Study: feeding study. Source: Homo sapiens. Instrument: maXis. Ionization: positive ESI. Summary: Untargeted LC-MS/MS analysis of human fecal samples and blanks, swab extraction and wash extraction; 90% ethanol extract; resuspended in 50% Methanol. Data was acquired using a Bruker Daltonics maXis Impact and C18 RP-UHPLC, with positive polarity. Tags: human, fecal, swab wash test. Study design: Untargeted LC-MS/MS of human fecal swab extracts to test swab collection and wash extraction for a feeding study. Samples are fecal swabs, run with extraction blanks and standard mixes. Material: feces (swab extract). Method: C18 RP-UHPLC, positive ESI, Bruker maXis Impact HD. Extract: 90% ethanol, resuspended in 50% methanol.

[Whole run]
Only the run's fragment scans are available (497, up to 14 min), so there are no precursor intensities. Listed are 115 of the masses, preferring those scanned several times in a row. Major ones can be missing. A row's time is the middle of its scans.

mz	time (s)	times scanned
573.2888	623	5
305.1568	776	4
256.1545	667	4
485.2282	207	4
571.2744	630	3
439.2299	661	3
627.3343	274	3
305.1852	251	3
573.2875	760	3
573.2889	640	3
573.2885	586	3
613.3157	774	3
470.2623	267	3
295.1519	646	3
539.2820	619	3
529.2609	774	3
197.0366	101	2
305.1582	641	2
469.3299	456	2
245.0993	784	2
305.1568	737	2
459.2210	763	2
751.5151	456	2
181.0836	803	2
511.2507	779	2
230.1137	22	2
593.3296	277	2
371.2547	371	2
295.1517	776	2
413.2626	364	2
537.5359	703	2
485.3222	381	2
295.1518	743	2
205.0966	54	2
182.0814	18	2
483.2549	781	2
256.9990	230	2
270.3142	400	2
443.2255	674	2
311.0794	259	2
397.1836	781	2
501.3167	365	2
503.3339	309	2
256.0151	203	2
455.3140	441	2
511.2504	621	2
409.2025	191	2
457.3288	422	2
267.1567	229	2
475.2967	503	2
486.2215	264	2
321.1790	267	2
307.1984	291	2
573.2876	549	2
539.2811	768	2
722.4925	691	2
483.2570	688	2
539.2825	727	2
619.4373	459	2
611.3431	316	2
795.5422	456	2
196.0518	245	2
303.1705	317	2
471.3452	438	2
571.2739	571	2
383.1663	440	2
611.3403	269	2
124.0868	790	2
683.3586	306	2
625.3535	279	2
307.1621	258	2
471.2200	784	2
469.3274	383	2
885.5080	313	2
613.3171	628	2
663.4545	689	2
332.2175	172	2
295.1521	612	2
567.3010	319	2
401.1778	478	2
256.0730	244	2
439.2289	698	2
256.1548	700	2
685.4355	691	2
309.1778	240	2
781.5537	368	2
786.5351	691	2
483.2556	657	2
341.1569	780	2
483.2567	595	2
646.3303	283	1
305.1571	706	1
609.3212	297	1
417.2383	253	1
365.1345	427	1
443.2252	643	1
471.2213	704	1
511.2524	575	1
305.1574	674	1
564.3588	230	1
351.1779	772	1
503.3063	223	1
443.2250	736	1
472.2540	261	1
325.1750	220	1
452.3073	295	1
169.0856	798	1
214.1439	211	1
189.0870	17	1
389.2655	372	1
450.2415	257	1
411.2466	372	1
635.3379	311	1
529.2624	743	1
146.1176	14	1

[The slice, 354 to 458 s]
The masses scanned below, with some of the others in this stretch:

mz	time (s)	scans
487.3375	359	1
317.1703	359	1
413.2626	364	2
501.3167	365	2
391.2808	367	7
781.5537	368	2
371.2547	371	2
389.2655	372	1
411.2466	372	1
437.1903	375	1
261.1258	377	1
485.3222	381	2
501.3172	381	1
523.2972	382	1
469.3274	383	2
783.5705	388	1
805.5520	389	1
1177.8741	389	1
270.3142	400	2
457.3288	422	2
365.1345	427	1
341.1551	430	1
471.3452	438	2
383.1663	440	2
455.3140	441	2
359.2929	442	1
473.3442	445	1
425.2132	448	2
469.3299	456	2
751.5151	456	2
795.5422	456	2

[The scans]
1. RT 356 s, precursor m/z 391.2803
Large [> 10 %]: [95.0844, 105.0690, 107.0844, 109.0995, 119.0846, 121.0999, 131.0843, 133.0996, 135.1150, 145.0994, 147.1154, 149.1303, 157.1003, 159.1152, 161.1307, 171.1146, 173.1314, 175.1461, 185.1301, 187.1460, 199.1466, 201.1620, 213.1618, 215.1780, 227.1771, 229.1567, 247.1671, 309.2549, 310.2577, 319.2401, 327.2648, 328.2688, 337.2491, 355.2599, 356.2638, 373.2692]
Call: Losses from the precursor: H2O to 373.2692, 2 H2O to 355.2599, 3 H2O to 337.2491, CH2O2 + H2O to 327.2648. Fragments: 355.2599 C24H35O2+, 309.2549 C23H33+. Likely formula C24H38O4 ([M+H]+, ion C24H39O4+). Confidence 0.84.

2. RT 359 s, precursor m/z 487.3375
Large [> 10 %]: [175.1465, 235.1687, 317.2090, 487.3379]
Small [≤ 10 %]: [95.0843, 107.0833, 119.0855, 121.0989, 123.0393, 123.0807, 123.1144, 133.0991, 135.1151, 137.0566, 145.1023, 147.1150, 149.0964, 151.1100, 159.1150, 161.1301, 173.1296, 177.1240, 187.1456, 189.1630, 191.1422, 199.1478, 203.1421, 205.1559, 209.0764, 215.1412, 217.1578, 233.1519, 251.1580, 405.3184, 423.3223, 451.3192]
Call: Fragment formulas: 317.2090 C20H29O3+, 235.1687 C15H23O2+, 189.1630 C14H21+, 175.1465 C13H19+, 147.1150 C11H15+, 133.0991 C10H13+. The ion is C30H47O5+. Confidence 0.91.

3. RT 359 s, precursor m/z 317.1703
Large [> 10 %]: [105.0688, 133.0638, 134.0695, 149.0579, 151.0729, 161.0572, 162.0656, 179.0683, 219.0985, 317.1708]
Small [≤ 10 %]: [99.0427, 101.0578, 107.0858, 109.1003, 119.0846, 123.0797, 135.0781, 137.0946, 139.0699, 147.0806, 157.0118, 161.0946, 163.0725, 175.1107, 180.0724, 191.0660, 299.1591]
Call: Assigned ions: 219.0985 C13H15O3+, 179.0683 C10H11O3+, 133.0638 C9H9O+, 105.0688 C8H9+. Likely formula C19H24O4 ([M+H]+, ion C19H25O4+). Confidence 0.71.

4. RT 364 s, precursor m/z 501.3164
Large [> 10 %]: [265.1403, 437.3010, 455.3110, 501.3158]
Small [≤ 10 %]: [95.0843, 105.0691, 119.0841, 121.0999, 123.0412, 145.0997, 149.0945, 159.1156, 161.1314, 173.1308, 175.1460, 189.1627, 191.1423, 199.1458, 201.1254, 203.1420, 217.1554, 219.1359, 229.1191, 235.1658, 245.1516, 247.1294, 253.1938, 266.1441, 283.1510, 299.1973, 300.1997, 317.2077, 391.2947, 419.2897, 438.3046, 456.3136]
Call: Fragments: 455.3110 C29H43O4+, 437.3010 C29H41O3+, 265.1403 C15H21O4+. Likely formula C30H44O6 ([M+H]+, ion C30H45O6+). Confidence 0.98. Likely class: Prenol lipids.

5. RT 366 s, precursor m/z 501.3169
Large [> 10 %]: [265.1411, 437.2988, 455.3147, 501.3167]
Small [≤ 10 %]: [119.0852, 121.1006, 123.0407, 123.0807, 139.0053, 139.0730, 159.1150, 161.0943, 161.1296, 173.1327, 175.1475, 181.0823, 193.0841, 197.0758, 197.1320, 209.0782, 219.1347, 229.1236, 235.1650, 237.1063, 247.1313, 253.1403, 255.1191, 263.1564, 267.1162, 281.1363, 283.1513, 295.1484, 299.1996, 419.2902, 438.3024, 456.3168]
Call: Losses from the precursor: CH2O2 to 455.3147, CH2O2 + H2O to 437.2988. Likely formula C30H44O6 ([M+H]+, ion C30H45O6+). Confidence 0.92. Likely class: Prenol lipids. A better scan would help confirm this.

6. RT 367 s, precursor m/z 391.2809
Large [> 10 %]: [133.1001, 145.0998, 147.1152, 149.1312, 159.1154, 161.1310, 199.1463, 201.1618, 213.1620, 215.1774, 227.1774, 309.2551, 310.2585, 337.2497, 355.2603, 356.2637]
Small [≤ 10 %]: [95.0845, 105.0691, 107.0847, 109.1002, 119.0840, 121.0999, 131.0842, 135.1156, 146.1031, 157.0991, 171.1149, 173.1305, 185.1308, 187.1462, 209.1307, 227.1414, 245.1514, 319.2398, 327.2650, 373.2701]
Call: Losses from the precursor: 2 H2O to 355.2603, 3 H2O to 337.2497. Likely formula C24H38O4 ([M+H]+, ion C24H39O4+). Confidence 0.86. Likely class: Steroids and steroid derivatives. A better scan would help confirm this.

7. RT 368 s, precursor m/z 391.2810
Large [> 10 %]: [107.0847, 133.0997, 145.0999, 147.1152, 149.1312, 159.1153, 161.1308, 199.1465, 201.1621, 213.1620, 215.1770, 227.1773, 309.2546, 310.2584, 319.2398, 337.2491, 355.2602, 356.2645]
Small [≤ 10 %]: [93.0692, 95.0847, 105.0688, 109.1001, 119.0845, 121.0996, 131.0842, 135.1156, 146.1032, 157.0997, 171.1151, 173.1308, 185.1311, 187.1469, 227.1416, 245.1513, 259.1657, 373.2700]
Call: Losses from the precursor: 2 H2O to 355.2602, 3 H2O to 337.2491. Likely formula C24H38O4 ([M+H]+, ion C24H39O4+). A better scan would help confirm this. Confidence 0.83.

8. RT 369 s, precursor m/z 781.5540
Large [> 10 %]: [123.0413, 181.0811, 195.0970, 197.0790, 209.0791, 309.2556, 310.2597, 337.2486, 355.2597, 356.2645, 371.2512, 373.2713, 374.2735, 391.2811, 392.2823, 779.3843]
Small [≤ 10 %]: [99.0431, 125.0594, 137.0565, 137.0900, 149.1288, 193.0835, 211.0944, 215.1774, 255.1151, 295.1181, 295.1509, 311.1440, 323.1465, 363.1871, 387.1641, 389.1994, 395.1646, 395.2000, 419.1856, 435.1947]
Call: This mass peaks at the same time as that of scan 1, and together they fit one molecule, C24H38O4, as [M+H]+ there and [2M+H]+ here. So this ion is probably C48H77O8+.

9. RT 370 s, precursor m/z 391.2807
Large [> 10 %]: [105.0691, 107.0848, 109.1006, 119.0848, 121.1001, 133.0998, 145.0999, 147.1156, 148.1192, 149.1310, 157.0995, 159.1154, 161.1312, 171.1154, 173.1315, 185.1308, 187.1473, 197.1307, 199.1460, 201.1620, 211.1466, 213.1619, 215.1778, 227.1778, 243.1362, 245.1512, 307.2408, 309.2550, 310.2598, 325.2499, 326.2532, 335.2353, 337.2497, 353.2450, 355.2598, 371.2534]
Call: Losses from the precursor: 2 H2O to 355.2598, 3 H2O to 337.2497. [M+H]+ of C24H38O4; best candidate, uncertain: 12-Ketolithocholic acid, CC(CCC(=O)O)C1CCC2C3CCC4CC(O)CCC4(C)C3CC(=O)C12C. Confidence 0.52. Likely class: Steroids and steroid derivatives.
Chance of each structure for C24H38O4 [M+H]+:
- 12-Ketolithocholic acid, CC(CCC(=O)O)C1CCC2C3CCC4CC(O)CCC4(C)C3CC(=O)C12C (0.52)
- 7beta-Hydroxy-12-oxo-5beta-cholan-24-oic Acid, CC(CCC(=O)O)C1CCC2C3C(O)CC4CCCCC4(C)C3CC(=O)C12C (0.04)
- none of these (0.44)

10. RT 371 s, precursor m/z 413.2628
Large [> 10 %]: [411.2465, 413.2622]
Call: Appears at about the same time as scan 9, and together they fit one molecule, C24H38O4, as [M+H]+ there and [M+Na]+ here. That would make the ion C24H38NaO4+.

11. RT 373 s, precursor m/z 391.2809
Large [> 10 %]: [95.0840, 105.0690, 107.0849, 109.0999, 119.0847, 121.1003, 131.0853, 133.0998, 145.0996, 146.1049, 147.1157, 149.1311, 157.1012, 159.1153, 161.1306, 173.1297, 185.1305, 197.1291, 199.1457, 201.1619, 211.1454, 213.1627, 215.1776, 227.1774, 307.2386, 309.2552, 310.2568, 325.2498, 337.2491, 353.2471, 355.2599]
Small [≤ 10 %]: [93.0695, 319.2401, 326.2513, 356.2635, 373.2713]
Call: Losses from the precursor: 2 H2O to 355.2599, 3 H2O to 337.2491. Likely formula C24H38O4 ([M+H]+, ion C24H39O4+). Confidence 0.80. Likely class: Steroids and steroid derivatives. A better scan would help confirm this.

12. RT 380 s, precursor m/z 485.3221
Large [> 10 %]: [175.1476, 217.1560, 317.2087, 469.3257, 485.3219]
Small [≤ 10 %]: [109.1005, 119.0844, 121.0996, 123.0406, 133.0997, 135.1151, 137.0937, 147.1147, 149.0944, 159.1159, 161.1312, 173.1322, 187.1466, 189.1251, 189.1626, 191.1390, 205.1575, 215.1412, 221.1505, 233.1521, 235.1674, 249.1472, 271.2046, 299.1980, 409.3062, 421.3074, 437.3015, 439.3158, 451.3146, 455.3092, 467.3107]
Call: Losses from the precursor: H2O to 467.3107, CH2O to 455.3092, CH2O2 to 439.3158, CH2O2 + H2O to 421.3074. Likely formula C30H44O5 ([M+H]+, ion C30H45O5+). Confidence 0.73.
Chance of each structure for C30H44O5 [M+H]+:
- CC1(C(=O)O)CCC2(C)CCC3(C)C(=CC(=O)C4C5(C)CCC(=O)OC(C)(C)C5CCC43C)C2C1 (0.08)
- CC1(C(=O)O)CCC2(C)CCC3(C)C(=CC(=O)C4C5(C)C(O)C6OC6C(C)(C)C5CCC43C)C2C1 (0.07)
- CC1(C(=O)O)CCC2(C)CCC3(C)C(=CC(=O)C4C5(C)CCC(=O)C(C)(CO)C5CCC43C)C2C1 (in silico) (0.04)
- CC1(C(=O)O)CCC2(C)CCC3(C)C(=CC(=O)C4C5(C)CCCC(C)(C(=O)O)C5CCC43C)C2C1 (0.03)
- none of these (0.78)

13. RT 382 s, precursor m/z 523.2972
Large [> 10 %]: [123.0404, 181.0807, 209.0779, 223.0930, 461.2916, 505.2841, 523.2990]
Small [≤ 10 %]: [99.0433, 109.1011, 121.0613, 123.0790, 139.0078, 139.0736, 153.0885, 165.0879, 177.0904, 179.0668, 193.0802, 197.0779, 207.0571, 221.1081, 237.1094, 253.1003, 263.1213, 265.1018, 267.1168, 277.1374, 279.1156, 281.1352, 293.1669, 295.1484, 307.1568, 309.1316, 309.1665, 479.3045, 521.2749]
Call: Likely formula C30H44O6 ([M+Na]+, ion C30H44NaO6+). Confidence 0.91. Likely class: Prenol lipids. This ion alone may not settle the call.

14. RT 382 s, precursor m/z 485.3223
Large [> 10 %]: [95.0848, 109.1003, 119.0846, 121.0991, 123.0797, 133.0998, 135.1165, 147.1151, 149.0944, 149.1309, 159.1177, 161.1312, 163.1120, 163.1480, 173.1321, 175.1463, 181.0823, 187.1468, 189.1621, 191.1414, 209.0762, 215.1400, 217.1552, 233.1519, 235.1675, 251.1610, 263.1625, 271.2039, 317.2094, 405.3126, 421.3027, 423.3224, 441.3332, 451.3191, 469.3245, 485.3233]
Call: Losses from the precursor: CO2 to 441.3332, CH2O2 + H2O to 421.3027. Likely formula C30H44O5 ([M+H]+, ion C30H45O5+). Confidence 0.73.
Chance of each structure for C30H44O5 [M+H]+:
- CC1(C(=O)O)CCC2(C)CCC3(C)C(=CC(=O)C4C5(C)CCC(=O)OC(C)(C)C5CCC43C)C2C1 (0.08)
- CC1(C(=O)O)CCC2(C)CCC3(C)C(=CC(=O)C4C5(C)C(O)C6OC6C(C)(C)C5CCC43C)C2C1 (0.07)
- CC1(C(=O)O)CCC2(C)CCC3(C)C(=CC(=O)C4C5(C)CCC(=O)C(C)(CO)C5CCC43C)C2C1 (in silico) (0.04)
- CC1(C(=O)O)CCC2(C)CCC3(C)C(=CC(=O)C4C5(C)CCCC(C)(C(=O)O)C5CCC43C)C2C1 (0.03)
- none of these (0.78)

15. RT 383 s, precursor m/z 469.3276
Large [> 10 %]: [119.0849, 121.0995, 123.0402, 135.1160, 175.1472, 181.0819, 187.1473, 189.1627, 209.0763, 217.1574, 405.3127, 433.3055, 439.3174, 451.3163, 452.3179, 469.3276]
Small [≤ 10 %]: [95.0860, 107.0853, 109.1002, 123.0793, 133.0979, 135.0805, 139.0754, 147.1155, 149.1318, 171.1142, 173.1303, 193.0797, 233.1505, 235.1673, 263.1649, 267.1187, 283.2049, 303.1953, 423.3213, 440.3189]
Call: Losses from the precursor: H2O to 451.3163, CH2O to 439.3174, 2 H2O to 433.3055, CH2O2 + H2O to 405.3127. Tentatively 3-oxoglycyrrhetinic acid, CC1(C(=O)O)CCC2(C)CCC3(C)C(=CC(=O)C4C5(C)CCC(=O)C(C)(C)C5CCC43C)C2C1 or a related isomer (C30H44O4, [M+H]+). Confidence 0.63.
Chance of each structure for C30H44O4 [M+H]+:
- 3-oxoglycyrrhetinic acid, CC1(C(=O)O)CCC2(C)CCC3(C)C(=CC(=O)C4C5(C)CCC(=O)C(C)(C)C5CCC43C)C2C1 (0.21)
- none of these (0.79)

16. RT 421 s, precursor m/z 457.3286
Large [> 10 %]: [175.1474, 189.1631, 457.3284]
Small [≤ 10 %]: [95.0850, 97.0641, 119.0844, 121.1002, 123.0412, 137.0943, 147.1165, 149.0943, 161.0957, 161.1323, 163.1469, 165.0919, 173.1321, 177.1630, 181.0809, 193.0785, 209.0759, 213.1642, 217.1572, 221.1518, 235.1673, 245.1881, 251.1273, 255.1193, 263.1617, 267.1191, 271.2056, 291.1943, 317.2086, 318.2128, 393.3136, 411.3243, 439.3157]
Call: Assigned product ions: 189.1631 C14H21+, 175.1474 C13H19+. Likely formula C29H44O4 ([M+H]+, ion C29H45O4+). Confidence 0.94.
Chance of each structure for C29H44O4 [M+H]+:
- CC1C(O)CCC2(C)C1CCC1(C)C2C(=O)C=C2C3CC(C)(C(=O)O)CCC3(C)CCC21C (0.29)
- CC12CCC(C(=O)O)CC1C1=CC(=O)C3C4(C)CCC(O)C(C)(C)C4CCC3(C)C1(C)CC2 (0.19)
- CC1(C(=O)O)CCC2(C)CCC3C(=CC(=O)C4C3(C)CCC3C(C)(C)C(O)CCC34C)C2C1 (0.08)
- CC1(C(=O)O)CCC2(C)CCC3(C)C(=CC(=O)C4C3CCC3C(C)(C)C(O)CCC43C)C2C1 (0.04)
- none of these (0.40)

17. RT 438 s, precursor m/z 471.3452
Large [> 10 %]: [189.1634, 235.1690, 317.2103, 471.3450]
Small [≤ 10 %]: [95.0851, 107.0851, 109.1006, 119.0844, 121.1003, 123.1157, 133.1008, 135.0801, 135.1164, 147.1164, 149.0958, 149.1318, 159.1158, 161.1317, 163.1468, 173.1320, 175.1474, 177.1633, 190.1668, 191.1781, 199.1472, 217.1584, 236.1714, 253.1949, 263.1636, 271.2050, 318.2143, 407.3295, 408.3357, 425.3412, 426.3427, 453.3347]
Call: Losses from the precursor: H2O to 453.3347, CH2O2 to 425.3412, CH2O2 + H2O to 407.3295. Peaks explained: 317.2103 C20H29O3+, 235.1690 C15H23O2+, 189.1634 C14H21+. [M+H]+ of C30H46O4, probably enoxolone, CC1(C(=O)O)CCC2(C)CCC3(C)C(=CC(=O)C4C5(C)CCC(O)C(C)(C)C5CCC43C)C2C1. Confidence 0.86.
Chance of each structure for C30H46O4 [M+H]+:
- enoxolone, CC1(C(=O)O)CCC2(C)CCC3(C)C(=CC(=O)C4C5(C)CCC(O)C(C)(C)C5CCC43C)C2C1 (0.86)
- none of these (0.14)

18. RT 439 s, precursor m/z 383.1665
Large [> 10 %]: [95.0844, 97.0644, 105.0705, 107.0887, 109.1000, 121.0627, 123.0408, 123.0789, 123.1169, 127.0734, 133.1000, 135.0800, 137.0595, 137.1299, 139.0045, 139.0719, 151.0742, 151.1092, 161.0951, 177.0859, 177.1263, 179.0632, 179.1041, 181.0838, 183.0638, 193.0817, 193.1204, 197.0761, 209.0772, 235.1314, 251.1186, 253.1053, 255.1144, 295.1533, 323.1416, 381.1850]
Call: Tentative composition C19H27O8+. A better scan would help confirm this. Confidence 0.74.

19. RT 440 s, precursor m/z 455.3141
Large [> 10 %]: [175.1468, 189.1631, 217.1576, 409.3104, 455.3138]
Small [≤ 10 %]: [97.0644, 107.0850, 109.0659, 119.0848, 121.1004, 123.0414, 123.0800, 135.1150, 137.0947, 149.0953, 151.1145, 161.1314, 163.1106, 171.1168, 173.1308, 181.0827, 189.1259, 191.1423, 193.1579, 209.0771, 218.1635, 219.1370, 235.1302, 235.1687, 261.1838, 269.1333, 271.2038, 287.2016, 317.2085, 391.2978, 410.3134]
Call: Losses from the precursor: CH2O2 to 409.3104, CH2O2 + H2O to 391.2978. Likely formula C29H42O4 ([M+H]+, ion C29H43O4+). Confidence 0.83.

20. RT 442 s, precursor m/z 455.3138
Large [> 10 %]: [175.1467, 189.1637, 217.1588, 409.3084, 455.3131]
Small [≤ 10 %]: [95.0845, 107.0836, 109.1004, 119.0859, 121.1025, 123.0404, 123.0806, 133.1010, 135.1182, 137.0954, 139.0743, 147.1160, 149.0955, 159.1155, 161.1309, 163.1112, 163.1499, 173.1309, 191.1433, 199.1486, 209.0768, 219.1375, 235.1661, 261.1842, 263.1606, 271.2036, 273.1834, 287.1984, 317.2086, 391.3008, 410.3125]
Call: Losses from the precursor: CH2O2 to 409.3084, CH2O2 + H2O to 391.3008. Likely formula C29H42O4 ([M+H]+, ion C29H43O4+). Confidence 0.84.

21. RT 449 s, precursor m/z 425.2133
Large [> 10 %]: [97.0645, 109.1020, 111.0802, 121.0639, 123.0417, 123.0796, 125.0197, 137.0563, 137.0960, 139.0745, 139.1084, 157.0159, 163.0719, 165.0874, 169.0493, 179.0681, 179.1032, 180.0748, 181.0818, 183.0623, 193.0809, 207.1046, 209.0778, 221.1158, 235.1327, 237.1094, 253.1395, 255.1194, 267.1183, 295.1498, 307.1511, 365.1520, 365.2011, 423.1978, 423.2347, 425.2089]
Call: Tentative composition C20H34NaO8+. A better scan would help confirm this. Confidence 0.73.

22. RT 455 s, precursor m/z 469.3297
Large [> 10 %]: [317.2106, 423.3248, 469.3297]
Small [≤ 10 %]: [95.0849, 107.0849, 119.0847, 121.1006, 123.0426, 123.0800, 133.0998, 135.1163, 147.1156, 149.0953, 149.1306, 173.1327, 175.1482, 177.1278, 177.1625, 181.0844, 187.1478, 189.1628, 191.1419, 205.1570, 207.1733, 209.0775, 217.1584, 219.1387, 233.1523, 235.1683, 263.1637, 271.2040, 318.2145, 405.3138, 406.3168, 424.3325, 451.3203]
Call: Assigned product ions: 423.3248 C29H43O2+, 317.2106 C20H29O3+, 235.1683 C15H23O2+, 217.1584 C15H21O+, 189.1628 C14H21+, 149.0953 C10H13O+. The ion is C30H45O4+. Confidence 1.00.

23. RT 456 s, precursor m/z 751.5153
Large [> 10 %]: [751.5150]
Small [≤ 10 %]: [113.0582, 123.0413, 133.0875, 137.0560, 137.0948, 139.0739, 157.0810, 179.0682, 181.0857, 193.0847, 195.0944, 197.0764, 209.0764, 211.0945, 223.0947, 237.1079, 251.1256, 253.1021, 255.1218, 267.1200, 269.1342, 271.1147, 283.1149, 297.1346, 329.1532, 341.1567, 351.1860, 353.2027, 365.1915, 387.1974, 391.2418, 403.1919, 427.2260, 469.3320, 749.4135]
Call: Tentative composition C37H76NaO13+. This ion alone may not settle the call. Confidence 0.55.

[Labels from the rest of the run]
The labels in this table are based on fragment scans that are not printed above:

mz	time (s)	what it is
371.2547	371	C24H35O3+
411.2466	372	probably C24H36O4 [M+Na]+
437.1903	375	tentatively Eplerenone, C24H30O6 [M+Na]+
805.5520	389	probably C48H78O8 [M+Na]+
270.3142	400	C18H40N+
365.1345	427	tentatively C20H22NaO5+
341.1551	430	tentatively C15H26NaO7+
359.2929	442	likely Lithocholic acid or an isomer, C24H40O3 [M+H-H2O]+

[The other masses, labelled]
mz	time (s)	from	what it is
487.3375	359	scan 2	C30H47O5+
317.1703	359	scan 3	probably C19H24O4 [M+H]+
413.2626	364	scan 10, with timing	probably [M+Na]+ of the molecule that gives 391.2808 (tentatively 12-Ketolithocholic acid)
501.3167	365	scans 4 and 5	probably C30H44O6 [M+H]+
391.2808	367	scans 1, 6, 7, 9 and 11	tentatively 12-Ketolithocholic acid, C24H38O4 [M+H]+
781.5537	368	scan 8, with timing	probably [2M+H]+ of the molecule that gives 391.2808 (tentatively 12-Ketolithocholic acid)
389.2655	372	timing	probably [M+H]+ of the molecule that gives 411.2466 (C24H36O4)
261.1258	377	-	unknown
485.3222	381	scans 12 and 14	probably C30H44O5 [M+H]+
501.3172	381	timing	probably [M+H]+ of the molecule that gives 523.2972 (C30H44O6)
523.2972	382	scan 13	probably C30H44O6 [M+Na]+
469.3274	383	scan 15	tentatively 3-oxoglycyrrhetinic acid or an isomer, C30H44O4 [M+H]+
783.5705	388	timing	probably [M+H]+ of the molecule that gives 805.5520 (C48H78O8)
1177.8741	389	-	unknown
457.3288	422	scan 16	probably C29H44O4 [M+H]+
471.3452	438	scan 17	likely enoxolone, C30H46O4 [M+H]+
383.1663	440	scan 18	tentatively C19H27O8+
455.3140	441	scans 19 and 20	probably C29H42O4 [M+H]+
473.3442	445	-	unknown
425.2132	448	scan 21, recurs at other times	tentatively C20H34NaO8+ (perhaps background, or a peak's tail)
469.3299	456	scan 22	C30H45O4+
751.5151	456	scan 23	tentatively C37H76NaO13+
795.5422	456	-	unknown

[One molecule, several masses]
- At 367 s, 3 masses probably come from one molecule, tentatively 12-Ketolithocholic acid (C24H38O4): 391.2808 [M+H]+, 413.2626 [M+Na]+ and 781.5537 [2M+H]+.
- At 372 s, 2 masses probably come from one molecule, C24H36O4: 411.2466 [M+Na]+ and 389.2655 [M+H]+.
- At 382 s, 2 masses probably come from one molecule, C30H44O6: 523.2972 [M+Na]+ and 501.3172 [M+H]+.
- At 389 s, 2 masses probably come from one molecule, C48H78O8: 805.5520 [M+Na]+ and 783.5705 [M+H]+.